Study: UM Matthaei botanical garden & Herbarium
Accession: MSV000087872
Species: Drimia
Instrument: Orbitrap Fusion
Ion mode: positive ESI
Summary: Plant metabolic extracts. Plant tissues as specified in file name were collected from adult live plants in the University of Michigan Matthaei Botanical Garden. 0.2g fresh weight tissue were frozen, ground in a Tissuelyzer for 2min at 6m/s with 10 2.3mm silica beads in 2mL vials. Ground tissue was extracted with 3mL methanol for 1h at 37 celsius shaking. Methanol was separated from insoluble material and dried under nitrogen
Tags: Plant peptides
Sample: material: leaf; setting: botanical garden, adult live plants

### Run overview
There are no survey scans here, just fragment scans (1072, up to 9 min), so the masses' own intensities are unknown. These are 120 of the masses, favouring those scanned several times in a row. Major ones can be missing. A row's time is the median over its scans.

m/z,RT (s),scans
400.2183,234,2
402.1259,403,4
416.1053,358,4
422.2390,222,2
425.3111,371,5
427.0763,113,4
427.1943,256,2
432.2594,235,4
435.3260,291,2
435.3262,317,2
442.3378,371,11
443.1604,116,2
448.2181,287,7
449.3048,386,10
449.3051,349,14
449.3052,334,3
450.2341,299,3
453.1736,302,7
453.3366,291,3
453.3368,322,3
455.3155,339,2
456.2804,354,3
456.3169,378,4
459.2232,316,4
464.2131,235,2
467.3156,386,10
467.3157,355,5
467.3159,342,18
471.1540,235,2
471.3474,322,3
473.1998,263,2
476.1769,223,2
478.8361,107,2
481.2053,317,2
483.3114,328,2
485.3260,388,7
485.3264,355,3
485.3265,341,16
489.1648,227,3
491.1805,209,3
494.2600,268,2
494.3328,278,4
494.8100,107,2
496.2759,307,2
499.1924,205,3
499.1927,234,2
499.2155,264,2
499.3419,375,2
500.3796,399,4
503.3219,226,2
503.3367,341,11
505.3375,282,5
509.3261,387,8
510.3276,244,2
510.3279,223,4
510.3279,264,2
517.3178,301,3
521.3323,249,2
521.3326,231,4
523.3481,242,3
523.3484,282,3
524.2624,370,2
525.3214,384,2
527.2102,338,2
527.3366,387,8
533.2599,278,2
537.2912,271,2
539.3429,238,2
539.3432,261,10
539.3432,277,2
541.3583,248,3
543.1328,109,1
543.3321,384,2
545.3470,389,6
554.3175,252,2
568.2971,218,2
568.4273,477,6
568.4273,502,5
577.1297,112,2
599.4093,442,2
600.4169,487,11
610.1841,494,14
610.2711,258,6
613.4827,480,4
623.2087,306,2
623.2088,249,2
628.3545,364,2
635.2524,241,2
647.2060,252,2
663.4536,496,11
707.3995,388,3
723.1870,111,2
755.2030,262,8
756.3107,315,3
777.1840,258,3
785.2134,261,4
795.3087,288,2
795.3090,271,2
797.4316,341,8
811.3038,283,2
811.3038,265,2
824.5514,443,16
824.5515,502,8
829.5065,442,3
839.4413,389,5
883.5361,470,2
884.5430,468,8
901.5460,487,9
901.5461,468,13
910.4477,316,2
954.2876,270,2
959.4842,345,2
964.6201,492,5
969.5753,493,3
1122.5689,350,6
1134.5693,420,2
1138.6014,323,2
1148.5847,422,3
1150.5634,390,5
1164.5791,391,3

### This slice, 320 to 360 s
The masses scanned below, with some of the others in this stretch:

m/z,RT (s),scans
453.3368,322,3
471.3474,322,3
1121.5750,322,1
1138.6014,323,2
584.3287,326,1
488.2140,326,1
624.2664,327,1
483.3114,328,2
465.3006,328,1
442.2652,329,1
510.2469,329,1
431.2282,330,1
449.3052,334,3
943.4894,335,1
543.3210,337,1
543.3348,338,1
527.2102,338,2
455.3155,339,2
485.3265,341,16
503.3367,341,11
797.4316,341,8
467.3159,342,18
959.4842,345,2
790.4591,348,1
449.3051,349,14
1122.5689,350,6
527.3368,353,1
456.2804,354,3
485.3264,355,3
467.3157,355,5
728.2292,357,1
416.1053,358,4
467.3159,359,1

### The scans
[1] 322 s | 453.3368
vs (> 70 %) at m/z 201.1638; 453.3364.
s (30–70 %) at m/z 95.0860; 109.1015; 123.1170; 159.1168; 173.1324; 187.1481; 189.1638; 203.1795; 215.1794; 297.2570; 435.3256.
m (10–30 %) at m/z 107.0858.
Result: The ion is C30H45O3+. (p = 1.00).
Peak assignments: 95.0860 = C7H11+; 107.0858 = C8H11+; 109.1015 = C8H13+; 123.1170 = C9H15+; 159.1168 = C12H15+; 173.1324 = C13H17+; 187.1481 = C14H19+; 189.1638 = C14H21+; 201.1638 = C15H21+; 203.1795 = C15H23+; 215.1794 = C16H23+; 297.2570 = C22H33+ (C8H12O3 lost); 435.3256 = C30H43O2+ (H2O lost); 453.3364 = C30H45O3+ (precursor)

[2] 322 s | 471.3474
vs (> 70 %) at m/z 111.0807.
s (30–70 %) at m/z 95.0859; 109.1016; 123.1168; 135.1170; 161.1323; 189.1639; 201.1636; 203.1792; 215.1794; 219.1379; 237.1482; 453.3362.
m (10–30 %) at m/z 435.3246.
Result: The ion is C30H47O4+. (p = 1.00).
Peak assignments: 95.0859 = C7H11+; 109.1016 = C8H13+; 111.0807 = C7H11O+; 123.1168 = C9H15+; 135.1170 = C10H15+; 161.1323 = C12H17+; 189.1639 = C14H21+; 201.1636 = C15H21+; 203.1792 = C15H23+; 215.1794 = C16H23+; 219.1379 = C14H19O2+; 237.1482 = C14H21O3+; 435.3246 = C30H43O2+ (2 H2O lost); 453.3362 = C30H45O3+ (H2O lost)

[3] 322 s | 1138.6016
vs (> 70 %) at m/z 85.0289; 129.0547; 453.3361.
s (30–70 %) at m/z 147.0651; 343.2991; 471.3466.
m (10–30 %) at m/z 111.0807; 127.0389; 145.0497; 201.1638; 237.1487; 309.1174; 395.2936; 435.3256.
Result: C54H92NO24+; most likely C54H88O24 as [M+NH4]+. No structure assigned. (p = 0.98).
Peak assignments: 85.0289 = C4H5O2+; 111.0807 = C7H11O+; 127.0389 = C6H7O3+; 129.0547 = C6H9O3+; 145.0497 = C6H9O4+; 147.0651 = C6H11O4+; 201.1638 = C15H21+; 237.1487 = C14H21O3+; 309.1174 = C12H21O9+; 343.2991 = C24H39O+; 395.2936 = C27H39O2+; 435.3256 = C30H43O2+; 453.3361 = C30H45O3+; 471.3466 = C30H47O4+

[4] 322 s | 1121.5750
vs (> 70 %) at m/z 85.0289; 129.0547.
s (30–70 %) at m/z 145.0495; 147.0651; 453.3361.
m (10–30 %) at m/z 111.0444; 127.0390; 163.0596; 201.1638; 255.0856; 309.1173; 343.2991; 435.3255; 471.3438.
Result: Appears at about the same time as scan 3, and together they fit one molecule, C54H88O24, as [M+NH4]+ there and [M+H]+ here. That would make the ion C54H89O24+.
Peak assignments: 85.0289 = C4H5O2+; 111.0444 = C6H7O2+; 127.0390 = C6H7O3+; 129.0547 = C6H9O3+; 145.0495 = C6H9O4+; 147.0651 = C6H11O4+; 163.0596 = C6H11O5+; 201.1638 = C15H21+; 255.0856 = C12H15O6+; 309.1173 = C12H21O9+; 343.2991 = C24H39O+; 435.3255 = C30H43O2+; 453.3361 = C30H45O3+

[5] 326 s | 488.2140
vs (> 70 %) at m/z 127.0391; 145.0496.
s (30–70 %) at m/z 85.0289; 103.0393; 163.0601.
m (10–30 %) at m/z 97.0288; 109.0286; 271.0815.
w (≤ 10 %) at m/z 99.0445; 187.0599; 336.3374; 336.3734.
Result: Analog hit: 2-(hydroxymethyl)-6-[[3,4,5-trihydroxy-6-(4-prop-2-enylphenoxy)oxan-2-yl]methoxy]oxane-3,4,5-triol | C=CCc1ccc(OC2OC(COC3OC(CO)C(O)C(O)C3O)C(O)C(O)C2O)cc1 | [M+NH4]+ | delta +12.0000 | +C. Likely C22H30O11, observed as [M+NH4]+. Treat the relationship as a lead only.
Peak assignments: 85.0289 = C4H5O2+; 97.0288 = C5H5O2+; 99.0445 = C5H7O2+; 103.0393 = C4H7O3+; 109.0286 = C6H5O2+; 127.0391 = C6H7O3+; 145.0496 = C6H9O4+; 163.0601 = C6H11O5+; 271.0815 = C12H15O7+

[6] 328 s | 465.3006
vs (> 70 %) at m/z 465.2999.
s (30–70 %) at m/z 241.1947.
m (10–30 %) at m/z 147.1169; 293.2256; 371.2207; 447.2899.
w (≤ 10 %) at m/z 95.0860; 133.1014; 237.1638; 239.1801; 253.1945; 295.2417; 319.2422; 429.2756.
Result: Best ion formula, uncertain: C30H41O4+. (p = 0.86).
Peak assignments: 95.0860 = C7H11+; 133.1014 = C10H13+; 147.1169 = C11H15+; 237.1638 = C18H21+; 239.1801 = C18H23+; 241.1947 = C18H25+; 253.1945 = C19H25+; 293.2256 = C22H29+ (C8H12O4 lost); 295.2417 = C22H31+ (C8H10O4 lost); 319.2422 = C24H31+ (C6H10O4 lost); 371.2207 = C23H31O4+ (C7H10 lost); 447.2899 = C30H39O3+ (H2O lost); 465.2999 = C30H41O4+ (precursor)

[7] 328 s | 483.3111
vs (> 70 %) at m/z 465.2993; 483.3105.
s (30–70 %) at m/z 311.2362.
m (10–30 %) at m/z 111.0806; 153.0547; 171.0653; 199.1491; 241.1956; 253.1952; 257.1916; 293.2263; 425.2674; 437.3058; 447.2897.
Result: The ion is C30H43O5+. (p = 1.00).
Peak assignments: 111.0806 = C7H11O+; 153.0547 = C8H9O3+; 171.0653 = C8H11O4+; 199.1491 = C15H19+; 241.1956 = C18H25+; 253.1952 = C19H25+; 293.2263 = C22H29+ (C8H14O5 lost); 311.2362 = C22H31O+ (C8H12O4 lost); 425.2674 = C27H37O4+ (C3H6O lost); 437.3058 = C29H41O3+ (CH2O2 lost); 447.2897 = C30H39O3+ (2 H2O lost); 465.2993 = C30H41O4+ (H2O lost); 483.3105 = C30H43O5+ (precursor)

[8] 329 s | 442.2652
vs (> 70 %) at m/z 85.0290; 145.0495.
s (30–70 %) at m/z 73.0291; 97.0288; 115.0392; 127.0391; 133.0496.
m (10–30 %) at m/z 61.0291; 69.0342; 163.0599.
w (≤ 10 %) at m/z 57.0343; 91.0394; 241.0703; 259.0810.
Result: Neutral formula C19H36O10 ([M+NH4]+); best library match 2-octoxy-6-[[(2S,3R,4S,5R)-3,4,5-trihydroxyoxan-2-yl]oxymethyl]oxane-3,4,5-triol, SMILES CCCCCCCCOC1OC(COC2OCC(O)C(O)C2O)C(O)C(O)C1O. No standard was run, so an isomer is possible.
Peak assignments: 57.0343 = C3H5O+; 61.0291 = C2H5O2+; 69.0342 = C4H5O+; 73.0291 = C3H5O2+; 85.0290 = C4H5O2+; 91.0394 = C3H7O3+; 97.0288 = C5H5O2+; 115.0392 = C5H7O3+; 127.0391 = C6H7O3+; 133.0496 = C5H9O4+; 145.0495 = C6H9O4+; 163.0599 = C6H11O5+; 241.0703 = C11H13O6+

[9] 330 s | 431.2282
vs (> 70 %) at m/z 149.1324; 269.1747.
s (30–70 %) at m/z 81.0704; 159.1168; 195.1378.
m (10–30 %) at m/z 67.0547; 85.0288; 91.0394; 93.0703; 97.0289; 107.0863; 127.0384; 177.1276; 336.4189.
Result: The ion is C21H35O9+. (p = 0.95).
Peak assignments: 67.0547 = C5H7+; 81.0704 = C6H9+; 85.0288 = C4H5O2+; 91.0394 = C3H7O3+; 93.0703 = C7H9+; 97.0289 = C5H5O2+; 107.0863 = C8H11+; 127.0384 = C6H7O3+; 149.1324 = C11H17+; 159.1168 = C12H15+; 177.1276 = C12H17O+; 195.1378 = C12H19O2+; 269.1747 = C15H25O4+ (C6H10O5 lost)

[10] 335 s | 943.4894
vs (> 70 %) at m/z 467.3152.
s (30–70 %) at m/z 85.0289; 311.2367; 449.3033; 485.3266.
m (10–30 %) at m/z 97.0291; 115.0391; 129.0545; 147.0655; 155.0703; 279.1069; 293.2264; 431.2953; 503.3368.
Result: C47H75O19+; most likely C47H74O19 as [M+H]+. No structure assigned. (p = 0.92). Likely class: Steroids and steroid derivatives.
Peak assignments: 85.0289 = C4H5O2+; 97.0291 = C5H5O2+; 115.0391 = C5H7O3+; 129.0545 = C6H9O3+; 147.0655 = C6H11O4+; 155.0703 = C8H11O3+; 279.1069 = C11H19O8+; 293.2264 = C22H29+; 311.2367 = C22H31O+; 431.2953 = C30H39O2+; 449.3033 = C30H41O3+; 467.3152 = C30H43O4+; 485.3266 = C30H45O5+; 503.3368 = C30H47O6+

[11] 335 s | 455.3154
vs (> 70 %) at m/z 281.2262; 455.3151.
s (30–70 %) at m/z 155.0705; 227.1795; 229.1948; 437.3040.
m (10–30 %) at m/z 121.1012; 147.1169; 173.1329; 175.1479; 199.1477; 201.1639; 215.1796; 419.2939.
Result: The ion is C29H43O4+. (p = 1.00). Likely class: Steroids and steroid derivatives.
Peak assignments: 121.1012 = C9H13+; 147.1169 = C11H15+; 155.0705 = C8H11O3+; 173.1329 = C13H17+; 175.1479 = C13H19+; 199.1477 = C15H19+; 201.1639 = C15H21+; 215.1796 = C16H23+; 227.1795 = C17H23+; 229.1948 = C17H25+; 281.2262 = C21H29+ (C8H14O4 lost); 419.2939 = C29H39O2+ (2 H2O lost); 437.3040 = C29H41O3+ (H2O lost); 455.3151 = C29H43O4+ (precursor)

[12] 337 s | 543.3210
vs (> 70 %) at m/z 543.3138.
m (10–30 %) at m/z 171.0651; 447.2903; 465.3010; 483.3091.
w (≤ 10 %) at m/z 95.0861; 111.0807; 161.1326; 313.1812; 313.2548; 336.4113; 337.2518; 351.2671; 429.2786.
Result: By mass alone: 161.1326 C12H17+, 111.0807 C7H11O+, 95.0861 C7H11+.

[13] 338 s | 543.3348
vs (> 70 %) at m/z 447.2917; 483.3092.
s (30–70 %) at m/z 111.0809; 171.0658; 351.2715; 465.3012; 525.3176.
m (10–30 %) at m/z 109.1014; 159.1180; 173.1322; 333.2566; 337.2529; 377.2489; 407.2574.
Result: By mass alone: 173.1322 C13H17+, 111.0809 C7H11O+, 109.1014 C8H13+.

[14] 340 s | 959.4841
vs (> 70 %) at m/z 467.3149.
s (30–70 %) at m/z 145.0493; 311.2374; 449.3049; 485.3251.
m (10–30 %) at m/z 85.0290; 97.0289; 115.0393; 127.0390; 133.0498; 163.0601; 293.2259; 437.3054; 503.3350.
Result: C47H75O20+; most likely C47H74O20 as [M+H]+. No structure assigned. (p = 0.84).
Peak assignments: 85.0290 = C4H5O2+; 97.0289 = C5H5O2+; 115.0393 = C5H7O3+; 127.0390 = C6H7O3+; 133.0498 = C5H9O4+; 145.0493 = C6H9O4+; 163.0601 = C6H11O5+; 293.2259 = C22H29+; 311.2374 = C22H31O+; 437.3054 = C29H41O3+; 449.3049 = C30H41O3+; 467.3149 = C30H43O4+; 485.3251 = C30H45O5+; 503.3350 = C30H47O6+

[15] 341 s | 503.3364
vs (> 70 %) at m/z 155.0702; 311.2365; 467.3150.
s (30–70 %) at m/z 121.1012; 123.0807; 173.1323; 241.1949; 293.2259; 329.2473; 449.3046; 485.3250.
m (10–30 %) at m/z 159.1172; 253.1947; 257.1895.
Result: The ion is C30H47O6+. (p = 1.00).
Peak assignments: 121.1012 = C9H13+; 123.0807 = C8H11O+; 155.0702 = C8H11O3+; 159.1172 = C12H15+; 173.1323 = C13H17+; 241.1949 = C18H25+; 253.1947 = C19H25+; 257.1895 = C18H25O+; 293.2259 = C22H29+; 311.2365 = C22H31O+ (C8H16O5 lost); 329.2473 = C22H33O2+ (C8H14O4 lost); 449.3046 = C30H41O3+ (3 H2O lost); 467.3150 = C30H43O4+ (2 H2O lost); 485.3250 = C30H45O5+ (H2O lost)

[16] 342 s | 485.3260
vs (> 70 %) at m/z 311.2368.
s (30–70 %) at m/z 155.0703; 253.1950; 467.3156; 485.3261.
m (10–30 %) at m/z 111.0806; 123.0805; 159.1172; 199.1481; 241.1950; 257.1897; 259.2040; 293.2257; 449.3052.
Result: The ion is C30H45O5+. (p = 1.00).
Peak assignments: 111.0806 = C7H11O+; 123.0805 = C8H11O+; 155.0703 = C8H11O3+; 159.1172 = C12H15+; 199.1481 = C15H19+; 241.1950 = C18H25+; 253.1950 = C19H25+; 257.1897 = C18H25O+; 293.2257 = C22H29+ (C8H16O5 lost); 311.2368 = C22H31O+ (C8H14O4 lost); 449.3052 = C30H41O3+ (2 H2O lost); 467.3156 = C30H43O4+ (H2O lost); 485.3261 = C30H45O5+ (precursor)

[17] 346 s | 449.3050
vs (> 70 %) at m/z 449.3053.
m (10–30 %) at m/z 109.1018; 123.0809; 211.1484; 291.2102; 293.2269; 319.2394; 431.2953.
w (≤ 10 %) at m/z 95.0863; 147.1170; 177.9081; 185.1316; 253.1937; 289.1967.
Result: Best ion formula, uncertain: C30H41O3+. (p = 0.90).
Peak assignments: 95.0863 = C7H11+; 109.1018 = C8H13+; 123.0809 = C8H11O+; 147.1170 = C11H15+; 211.1484 = C16H19+; 289.1967 = C22H25+ (C8H16O3 lost); 291.2102 = C22H27+ (C8H14O3 lost); 293.2269 = C22H29+ (C8H12O3 lost); 431.2953 = C30H39O2+ (H2O lost); 449.3053 = C30H41O3+ (precursor)
Possible structures (probability): Pseudolarolide B, CC1=CC2(CC(C)C3C(CC4(C)C5CCC6C(C)(C)C(=O)CCC67CC57CCC34C)O2)OC1=O as [M+H-H2O]+: 10%; C=C(O)C1(C)CCC2(C)CCC3(C)C4=CC=C5C(=CC(=O)C(O)=C5C)C4(C)CCC3(C)C2C1 as [M+H]+: 4%; other: 86%

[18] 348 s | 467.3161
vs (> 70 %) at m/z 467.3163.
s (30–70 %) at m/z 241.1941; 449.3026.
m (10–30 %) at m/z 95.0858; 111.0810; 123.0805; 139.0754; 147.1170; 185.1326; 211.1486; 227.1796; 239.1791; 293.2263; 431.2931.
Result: The ion is C30H43O4+. (p = 1.00).
Peak assignments: 95.0858 = C7H11+; 111.0810 = C7H11O+; 123.0805 = C8H11O+; 139.0754 = C8H11O2+; 147.1170 = C11H15+; 185.1326 = C14H17+; 211.1486 = C16H19+; 227.1796 = C17H23+; 239.1791 = C18H23+; 241.1941 = C18H25+; 293.2263 = C22H29+ (C8H14O4 lost); 431.2931 = C30H39O2+ (2 H2O lost); 467.3163 = C30H43O4+ (precursor)

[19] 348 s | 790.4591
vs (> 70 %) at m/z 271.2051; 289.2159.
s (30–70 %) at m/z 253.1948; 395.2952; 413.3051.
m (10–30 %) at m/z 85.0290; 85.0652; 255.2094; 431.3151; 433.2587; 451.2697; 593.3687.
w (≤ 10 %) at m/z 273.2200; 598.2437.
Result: C39H68NO15+; most likely C39H64O15 as [M+NH4]+. No structure assigned. (p = 1.00). Likely class: Steroids and steroid derivatives.
Peak assignments: 85.0290 = C4H5O2+; 85.0652 = C5H9O+; 253.1948 = C19H25+; 271.2051 = C19H27O+; 289.2159 = C19H29O2+; 395.2952 = C27H39O2+; 413.3051 = C27H41O3+; 431.3151 = C27H43O4+; 433.2587 = C25H37O6+; 451.2697 = C25H39O7+; 593.3687 = C33H53O9+ (C6H15NO6 lost)

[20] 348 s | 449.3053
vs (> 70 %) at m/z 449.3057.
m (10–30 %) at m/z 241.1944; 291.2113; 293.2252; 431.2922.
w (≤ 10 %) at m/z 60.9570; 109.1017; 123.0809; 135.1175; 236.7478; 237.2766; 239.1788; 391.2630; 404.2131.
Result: Best ion formula, uncertain: C30H41O3+. (p = 0.64).
Peak assignments: 109.1017 = C8H13+; 123.0809 = C8H11O+; 135.1175 = C10H15+; 239.1788 = C18H23+; 241.1944 = C18H25+; 291.2113 = C22H27+ (C8H14O3 lost); 293.2252 = C22H29+ (C8H12O3 lost); 391.2630 = C27H35O2+ (C3H6O lost); 449.3057 = C30H41O3+ (precursor)

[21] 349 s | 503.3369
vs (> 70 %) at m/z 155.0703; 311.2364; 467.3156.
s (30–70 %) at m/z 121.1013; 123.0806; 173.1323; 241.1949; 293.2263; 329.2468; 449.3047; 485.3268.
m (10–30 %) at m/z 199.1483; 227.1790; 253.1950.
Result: The ion is C30H47O6+. (p = 1.00).
Peak assignments: 121.1013 = C9H13+; 123.0806 = C8H11O+; 155.0703 = C8H11O3+; 173.1323 = C13H17+; 199.1483 = C15H19+; 227.1790 = C17H23+; 241.1949 = C18H25+; 253.1950 = C19H25+; 293.2263 = C22H29+; 311.2364 = C22H31O+ (C8H16O5 lost); 329.2468 = C22H33O2+ (C8H14O4 lost); 449.3047 = C30H41O3+ (3 H2O lost); 467.3156 = C30H43O4+ (2 H2O lost); 485.3268 = C30H45O5+ (H2O lost)

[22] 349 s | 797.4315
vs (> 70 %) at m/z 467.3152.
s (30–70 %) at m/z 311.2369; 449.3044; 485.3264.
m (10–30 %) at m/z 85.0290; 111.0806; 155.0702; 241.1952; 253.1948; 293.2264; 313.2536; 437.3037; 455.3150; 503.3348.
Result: The ion is C41H65O15+. (p = 0.99).
Peak assignments: 85.0290 = C4H5O2+; 111.0806 = C7H11O+; 155.0702 = C8H11O3+; 241.1952 = C18H25+; 253.1948 = C19H25+; 293.2264 = C22H29+; 311.2369 = C22H31O+; 313.2536 = C22H33O+; 437.3037 = C29H41O3+; 449.3044 = C30H41O3+; 455.3150 = C29H43O4+; 467.3152 = C30H43O4+; 485.3264 = C30H45O5+; 503.3348 = C30H47O6+

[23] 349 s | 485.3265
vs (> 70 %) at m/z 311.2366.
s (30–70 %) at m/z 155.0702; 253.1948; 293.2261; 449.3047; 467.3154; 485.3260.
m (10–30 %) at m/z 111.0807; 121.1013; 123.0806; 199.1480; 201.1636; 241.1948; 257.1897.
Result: The ion is C30H45O5+. (p = 1.00).
Peak assignments: 111.0807 = C7H11O+; 121.1013 = C9H13+; 123.0806 = C8H11O+; 155.0702 = C8H11O3+; 199.1480 = C15H19+; 201.1636 = C15H21+; 241.1948 = C18H25+; 253.1948 = C19H25+; 257.1897 = C18H25O+; 293.2261 = C22H29+ (C8H16O5 lost); 311.2366 = C22H31O+ (C8H14O4 lost); 449.3047 = C30H41O3+ (2 H2O lost); 467.3154 = C30H43O4+ (H2O lost); 485.3260 = C30H45O5+ (precursor)

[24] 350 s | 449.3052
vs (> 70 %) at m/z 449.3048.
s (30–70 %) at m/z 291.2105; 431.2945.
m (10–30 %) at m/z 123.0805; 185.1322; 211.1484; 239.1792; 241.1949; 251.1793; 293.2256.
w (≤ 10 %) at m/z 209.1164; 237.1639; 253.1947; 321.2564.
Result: The ion is C30H41O3+. (p = 1.00).
Peak assignments: 123.0805 = C8H11O+; 185.1322 = C14H17+; 209.1164 = C12H17O3+; 211.1484 = C16H19+; 237.1639 = C18H21+; 239.1792 = C18H23+; 241.1949 = C18H25+; 251.1793 = C19H23+ (C11H18O3 lost); 253.1947 = C19H25+ (C11H16O3 lost); 291.2105 = C22H27+ (C8H14O3 lost); 293.2256 = C22H29+ (C8H12O3 lost); 321.2564 = C24H33+ (C6H8O3 lost); 431.2945 = C30H39O2+ (H2O lost); 449.3048 = C30H41O3+ (precursor)

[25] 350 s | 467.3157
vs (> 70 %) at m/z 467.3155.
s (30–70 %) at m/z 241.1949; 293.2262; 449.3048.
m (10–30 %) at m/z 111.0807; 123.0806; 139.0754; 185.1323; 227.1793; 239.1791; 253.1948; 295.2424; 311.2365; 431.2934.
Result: The ion is C30H43O4+. (p = 1.00).
Peak assignments: 111.0807 = C7H11O+; 123.0806 = C8H11O+; 139.0754 = C8H11O2+; 185.1323 = C14H17+; 227.1793 = C17H23+; 239.1791 = C18H23+; 241.1949 = C18H25+; 253.1948 = C19H25+; 293.2262 = C22H29+ (C8H14O4 lost); 295.2424 = C22H31+ (C8H12O4 lost); 311.2365 = C22H31O+ (C8H12O3 lost); 431.2934 = C30H39O2+ (2 H2O lost); 449.3048 = C30H41O3+ (H2O lost); 467.3155 = C30H43O4+ (precursor)

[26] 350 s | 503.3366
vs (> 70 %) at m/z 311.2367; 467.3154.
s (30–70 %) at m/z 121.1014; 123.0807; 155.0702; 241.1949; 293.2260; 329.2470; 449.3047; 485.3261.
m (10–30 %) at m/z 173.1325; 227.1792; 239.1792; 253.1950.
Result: The ion is C30H47O6+. (p = 1.00).
Peak assignments: 121.1014 = C9H13+; 123.0807 = C8H11O+; 155.0702 = C8H11O3+; 173.1325 = C13H17+; 227.1792 = C17H23+; 239.1792 = C18H23+; 241.1949 = C18H25+; 253.1950 = C19H25+; 293.2260 = C22H29+; 311.2367 = C22H31O+ (C8H16O5 lost); 329.2470 = C22H33O2+ (C8H14O4 lost); 449.3047 = C30H41O3+ (3 H2O lost); 467.3154 = C30H43O4+ (2 H2O lost); 485.3261 = C30H45O5+ (H2O lost)

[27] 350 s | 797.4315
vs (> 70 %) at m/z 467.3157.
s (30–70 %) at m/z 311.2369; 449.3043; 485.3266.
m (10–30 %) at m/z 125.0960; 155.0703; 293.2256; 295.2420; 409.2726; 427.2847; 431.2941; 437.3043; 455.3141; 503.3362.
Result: The ion is C41H65O15+. (p = 0.99). Likely class: Steroids and steroid derivatives.
Peak assignments: 125.0960 = C8H13O+; 155.0703 = C8H11O3+; 293.2256 = C22H29+; 295.2420 = C22H31+; 311.2369 = C22H31O+; 409.2726 = C27H37O3+; 427.2847 = C27H39O4+; 431.2941 = C30H39O2+; 437.3043 = C29H41O3+; 449.3043 = C30H41O3+; 455.3141 = C29H43O4+; 467.3157 = C30H43O4+; 485.3266 = C30H45O5+; 503.3362 = C30H47O6+

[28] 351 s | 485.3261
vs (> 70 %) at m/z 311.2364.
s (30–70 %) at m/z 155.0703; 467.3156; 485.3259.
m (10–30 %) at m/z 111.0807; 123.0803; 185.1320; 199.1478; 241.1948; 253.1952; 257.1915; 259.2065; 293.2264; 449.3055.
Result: The ion is C30H45O5+. (p = 1.00).
Peak assignments: 111.0807 = C7H11O+; 123.0803 = C8H11O+; 155.0703 = C8H11O3+; 185.1320 = C14H17+; 199.1478 = C15H19+; 241.1948 = C18H25+; 253.1952 = C19H25+; 257.1915 = C18H25O+; 259.2065 = C18H27O+; 293.2264 = C22H29+ (C8H16O5 lost); 311.2364 = C22H31O+ (C8H14O4 lost); 449.3055 = C30H41O3+ (2 H2O lost); 467.3156 = C30H43O4+ (H2O lost); 485.3259 = C30H45O5+ (precursor)

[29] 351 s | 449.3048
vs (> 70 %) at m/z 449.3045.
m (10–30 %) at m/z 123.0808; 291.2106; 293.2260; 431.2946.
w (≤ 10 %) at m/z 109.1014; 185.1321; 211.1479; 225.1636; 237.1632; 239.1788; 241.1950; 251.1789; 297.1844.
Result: The ion is C30H41O3+. (p = 1.00).
Peak assignments: 109.1014 = C8H13+; 123.0808 = C8H11O+; 185.1321 = C14H17+; 211.1479 = C16H19+; 225.1636 = C17H21+; 237.1632 = C18H21+; 239.1788 = C18H23+; 241.1950 = C18H25+; 251.1789 = C19H23+ (C11H18O3 lost); 291.2106 = C22H27+ (C8H14O3 lost); 293.2260 = C22H29+ (C8H12O3 lost); 297.1844 = C20H25O2+ (C10H16O lost); 431.2946 = C30H39O2+ (H2O lost); 449.3045 = C30H41O3+ (precursor)

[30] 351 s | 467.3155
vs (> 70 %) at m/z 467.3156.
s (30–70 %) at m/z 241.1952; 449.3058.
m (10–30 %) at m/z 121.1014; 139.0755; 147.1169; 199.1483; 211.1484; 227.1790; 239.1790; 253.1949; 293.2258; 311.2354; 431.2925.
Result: The ion is C30H43O4+. (p = 1.00).
Peak assignments: 121.1014 = C9H13+; 139.0755 = C8H11O2+; 147.1169 = C11H15+; 199.1483 = C15H19+; 211.1484 = C16H19+; 227.1790 = C17H23+; 239.1790 = C18H23+; 241.1952 = C18H25+; 253.1949 = C19H25+; 293.2258 = C22H29+ (C8H14O4 lost); 449.3058 = C30H41O3+ (H2O lost); 467.3156 = C30H43O4+ (precursor)

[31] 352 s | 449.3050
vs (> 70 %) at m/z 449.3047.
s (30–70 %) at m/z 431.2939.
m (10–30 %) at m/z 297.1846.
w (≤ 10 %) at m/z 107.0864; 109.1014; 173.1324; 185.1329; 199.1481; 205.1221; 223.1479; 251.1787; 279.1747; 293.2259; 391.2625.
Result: The ion is C30H41O3+. (p = 1.00).
Peak assignments: 107.0864 = C8H11+; 109.1014 = C8H13+; 173.1324 = C13H17+; 185.1329 = C14H17+; 199.1481 = C15H19+; 205.1221 = C13H17O2+; 223.1479 = C17H19+; 251.1787 = C19H23+ (C11H18O3 lost); 279.1747 = C20H23O+ (C10H18O2 lost); 293.2259 = C22H29+ (C8H12O3 lost); 297.1846 = C20H25O2+ (C10H16O lost); 391.2625 = C27H35O2+ (C3H6O lost); 431.2939 = C30H39O2+ (H2O lost); 449.3047 = C30H41O3+ (precursor)

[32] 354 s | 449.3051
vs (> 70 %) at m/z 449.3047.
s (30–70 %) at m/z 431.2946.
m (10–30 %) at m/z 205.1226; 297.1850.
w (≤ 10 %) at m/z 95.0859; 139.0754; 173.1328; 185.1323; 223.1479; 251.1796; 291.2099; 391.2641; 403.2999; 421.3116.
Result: The ion is C30H41O3+. (p = 1.00).
Peak assignments: 95.0859 = C7H11+; 139.0754 = C8H11O2+; 173.1328 = C13H17+; 185.1323 = C14H17+; 205.1226 = C13H17O2+; 223.1479 = C17H19+; 251.1796 = C19H23+ (C11H18O3 lost); 291.2099 = C22H27+ (C8H14O3 lost); 297.1850 = C20H25O2+ (C10H16O lost); 391.2641 = C27H35O2+ (C3H6O lost); 403.2999 = C29H39O+ (CH2O2 lost); 421.3116 = C29H41O2+ (CO lost); 431.2946 = C30H39O2+ (H2O lost); 449.3047 = C30H41O3+ (precursor)

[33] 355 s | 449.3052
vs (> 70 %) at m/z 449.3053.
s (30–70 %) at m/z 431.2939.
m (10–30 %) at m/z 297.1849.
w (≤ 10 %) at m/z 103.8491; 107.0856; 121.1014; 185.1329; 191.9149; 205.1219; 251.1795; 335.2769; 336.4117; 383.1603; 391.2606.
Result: Best ion formula, uncertain: C30H41O3+. (p = 0.81).
Peak assignments: 107.0856 = C8H11+; 121.1014 = C9H13+; 185.1329 = C14H17+; 205.1219 = C13H17O2+; 251.1795 = C19H23+ (C11H18O3 lost); 297.1849 = C20H25O2+ (C10H16O lost); 431.2939 = C30H39O2+ (H2O lost); 449.3053 = C30H41O3+ (precursor)

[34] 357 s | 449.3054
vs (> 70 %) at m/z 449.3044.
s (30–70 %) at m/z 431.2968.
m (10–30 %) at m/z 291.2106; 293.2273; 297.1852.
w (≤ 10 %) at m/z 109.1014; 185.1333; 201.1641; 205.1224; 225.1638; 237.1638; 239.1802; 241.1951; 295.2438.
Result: Best ion formula, uncertain: C30H41O3+. (p = 0.84).
Peak assignments: 109.1014 = C8H13+; 185.1333 = C14H17+; 201.1641 = C15H21+; 205.1224 = C13H17O2+; 225.1638 = C17H21+; 237.1638 = C18H21+; 239.1802 = C18H23+; 241.1951 = C18H25+; 291.2106 = C22H27+ (C8H14O3 lost); 293.2273 = C22H29+ (C8H12O3 lost); 295.2438 = C22H31+ (C8H10O3 lost); 297.1852 = C20H25O2+ (C10H16O lost); 431.2968 = C30H39O2+ (H2O lost); 449.3044 = C30H41O3+ (precursor)

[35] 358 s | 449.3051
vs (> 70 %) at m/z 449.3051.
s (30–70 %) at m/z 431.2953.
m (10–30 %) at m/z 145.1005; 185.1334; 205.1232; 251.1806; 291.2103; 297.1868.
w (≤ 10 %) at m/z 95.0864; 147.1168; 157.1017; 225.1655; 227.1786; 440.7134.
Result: The ion is C30H41O3+. (p = 0.91).
Peak assignments: 95.0864 = C7H11+; 145.1005 = C11H13+; 147.1168 = C11H15+; 157.1017 = C12H13+; 185.1334 = C14H17+; 205.1232 = C13H17O2+; 227.1786 = C17H23+; 251.1806 = C19H23+ (C11H18O3 lost); 291.2103 = C22H27+ (C8H14O3 lost); 297.1868 = C20H25O2+ (C10H16O lost); 431.2953 = C30H39O2+ (H2O lost); 449.3051 = C30H41O3+ (precursor)

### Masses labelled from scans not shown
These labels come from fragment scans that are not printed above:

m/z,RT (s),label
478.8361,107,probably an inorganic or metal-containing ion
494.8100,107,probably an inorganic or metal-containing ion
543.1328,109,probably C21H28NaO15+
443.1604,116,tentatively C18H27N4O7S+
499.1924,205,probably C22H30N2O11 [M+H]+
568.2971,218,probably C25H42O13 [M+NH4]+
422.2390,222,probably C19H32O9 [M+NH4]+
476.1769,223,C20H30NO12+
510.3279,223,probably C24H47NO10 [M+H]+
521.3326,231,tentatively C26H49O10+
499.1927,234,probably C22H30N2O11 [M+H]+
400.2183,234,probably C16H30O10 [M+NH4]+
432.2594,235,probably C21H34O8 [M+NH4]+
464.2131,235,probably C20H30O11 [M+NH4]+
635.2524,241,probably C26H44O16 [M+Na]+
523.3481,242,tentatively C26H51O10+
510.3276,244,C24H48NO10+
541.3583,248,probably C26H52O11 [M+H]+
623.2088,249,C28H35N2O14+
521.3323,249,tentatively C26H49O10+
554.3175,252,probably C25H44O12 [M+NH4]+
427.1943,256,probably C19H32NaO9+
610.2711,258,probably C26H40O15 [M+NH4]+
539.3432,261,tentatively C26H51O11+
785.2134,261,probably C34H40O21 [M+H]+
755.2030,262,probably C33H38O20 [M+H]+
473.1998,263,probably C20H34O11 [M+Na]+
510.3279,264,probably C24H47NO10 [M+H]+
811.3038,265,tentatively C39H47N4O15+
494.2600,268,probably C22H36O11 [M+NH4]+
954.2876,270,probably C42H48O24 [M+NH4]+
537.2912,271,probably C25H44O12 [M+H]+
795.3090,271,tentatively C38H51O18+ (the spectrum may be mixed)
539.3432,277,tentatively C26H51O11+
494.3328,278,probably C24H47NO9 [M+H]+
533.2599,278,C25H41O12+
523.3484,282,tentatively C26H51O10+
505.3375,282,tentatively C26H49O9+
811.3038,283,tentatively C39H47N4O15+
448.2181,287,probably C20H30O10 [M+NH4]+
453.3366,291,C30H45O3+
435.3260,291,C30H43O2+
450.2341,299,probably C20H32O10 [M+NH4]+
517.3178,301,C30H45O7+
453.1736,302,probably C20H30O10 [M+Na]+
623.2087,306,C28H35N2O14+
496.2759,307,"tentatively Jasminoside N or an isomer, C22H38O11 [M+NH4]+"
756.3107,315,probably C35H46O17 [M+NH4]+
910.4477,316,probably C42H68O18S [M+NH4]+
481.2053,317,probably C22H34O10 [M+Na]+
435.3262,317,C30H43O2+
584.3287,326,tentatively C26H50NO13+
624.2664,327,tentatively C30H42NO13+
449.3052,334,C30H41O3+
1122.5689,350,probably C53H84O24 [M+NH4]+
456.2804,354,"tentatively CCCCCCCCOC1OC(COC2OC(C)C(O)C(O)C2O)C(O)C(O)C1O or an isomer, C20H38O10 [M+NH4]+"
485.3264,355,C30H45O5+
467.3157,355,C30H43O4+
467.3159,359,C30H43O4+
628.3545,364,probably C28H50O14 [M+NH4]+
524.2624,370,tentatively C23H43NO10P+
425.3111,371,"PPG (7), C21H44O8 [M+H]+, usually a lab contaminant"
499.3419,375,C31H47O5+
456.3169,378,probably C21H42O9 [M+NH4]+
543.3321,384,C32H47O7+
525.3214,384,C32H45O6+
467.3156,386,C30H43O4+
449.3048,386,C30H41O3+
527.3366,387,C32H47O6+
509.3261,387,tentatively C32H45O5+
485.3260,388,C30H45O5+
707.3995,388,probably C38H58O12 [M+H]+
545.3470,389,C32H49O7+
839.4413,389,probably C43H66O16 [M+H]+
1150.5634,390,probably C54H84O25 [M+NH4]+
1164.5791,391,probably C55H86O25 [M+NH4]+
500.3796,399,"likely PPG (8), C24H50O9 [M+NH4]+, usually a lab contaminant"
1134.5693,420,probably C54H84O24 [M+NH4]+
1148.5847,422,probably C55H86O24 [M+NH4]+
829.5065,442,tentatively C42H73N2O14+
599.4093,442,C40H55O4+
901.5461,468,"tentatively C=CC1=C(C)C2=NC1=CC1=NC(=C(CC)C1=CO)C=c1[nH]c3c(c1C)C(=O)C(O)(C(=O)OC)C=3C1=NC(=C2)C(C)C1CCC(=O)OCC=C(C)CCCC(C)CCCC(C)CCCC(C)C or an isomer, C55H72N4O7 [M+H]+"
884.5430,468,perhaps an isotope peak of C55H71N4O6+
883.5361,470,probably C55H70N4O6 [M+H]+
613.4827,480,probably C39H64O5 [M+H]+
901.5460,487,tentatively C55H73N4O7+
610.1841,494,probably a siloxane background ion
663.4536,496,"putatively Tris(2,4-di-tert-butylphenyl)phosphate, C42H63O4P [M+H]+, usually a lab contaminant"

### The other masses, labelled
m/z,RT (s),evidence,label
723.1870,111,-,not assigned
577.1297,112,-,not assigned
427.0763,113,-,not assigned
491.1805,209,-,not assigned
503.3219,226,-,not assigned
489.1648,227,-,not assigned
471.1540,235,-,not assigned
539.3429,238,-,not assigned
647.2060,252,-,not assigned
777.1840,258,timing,probably [M+Na]+ of the molecule that gives 755.2030 (C33H38O20)
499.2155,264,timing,probably [M+Na]+ of the molecule that gives 494.2600 (C22H36O11)
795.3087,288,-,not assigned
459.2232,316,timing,probably [M+H]+ of the molecule that gives 481.2053 (C22H34O10)
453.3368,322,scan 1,C30H45O3+
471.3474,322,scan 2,C30H47O4+
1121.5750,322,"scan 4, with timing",probably [M+H]+ of the molecule that gives 1138.6014 (C54H88O24)
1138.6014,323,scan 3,probably C54H88O24 [M+NH4]+
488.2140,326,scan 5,probably C22H30O11 [M+NH4]+
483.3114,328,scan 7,C30H43O5+
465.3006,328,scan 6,tentatively C30H41O4+
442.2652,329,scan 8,"putatively 2-octoxy-6-[[(2S,3R,4S,5R)-3,4,5-trihydroxyoxan-2-yl]oxymethyl]oxane-3,4,5-triol or an isomer, C19H36O10 [M+NH4]+"
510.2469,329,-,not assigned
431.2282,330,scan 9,C21H35O9+
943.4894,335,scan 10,probably C47H74O19 [M+H]+
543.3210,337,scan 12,not assigned
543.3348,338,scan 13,not assigned
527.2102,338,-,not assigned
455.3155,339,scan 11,C29H43O4+
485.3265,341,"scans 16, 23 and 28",C30H45O5+
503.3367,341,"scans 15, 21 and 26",C30H47O6+
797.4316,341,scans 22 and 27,C41H65O15+
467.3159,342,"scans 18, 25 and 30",C30H43O4+
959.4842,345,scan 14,probably C47H74O20 [M+H]+
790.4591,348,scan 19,probably C39H64O15 [M+NH4]+
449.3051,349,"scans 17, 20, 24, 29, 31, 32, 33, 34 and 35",tentatively C30H41O3+
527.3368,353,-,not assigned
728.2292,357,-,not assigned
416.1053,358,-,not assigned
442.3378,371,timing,"probably [M+NH4]+ of the molecule that gives 425.3111 (PPG (7)), usually a lab contaminant"
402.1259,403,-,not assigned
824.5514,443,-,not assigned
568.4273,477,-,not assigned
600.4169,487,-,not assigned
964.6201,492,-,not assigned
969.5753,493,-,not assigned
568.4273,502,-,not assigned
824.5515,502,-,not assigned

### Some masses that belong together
- At 262 s, 2 masses probably come from one molecule, C33H38O20: 755.2030 [M+H]+ and 777.1840 [M+Na]+.
- At 268 s, 2 masses probably come from one molecule, C22H36O11: 494.2600 [M+NH4]+ and 499.2155 [M+Na]+.
- At 317 s, 2 masses probably come from one molecule, C22H34O10: 481.2053 [M+Na]+ and 459.2232 [M+H]+.
- At 323 s, 2 masses probably come from one molecule, C54H88O24: 1138.6014 [M+NH4]+ and 1121.5750 [M+H]+.
- At 371 s, 2 masses probably come from one molecule, PPG (7) (C21H44O8), usually a lab contaminant: 425.3111 [M+H]+ and 442.3378 [M+NH4]+.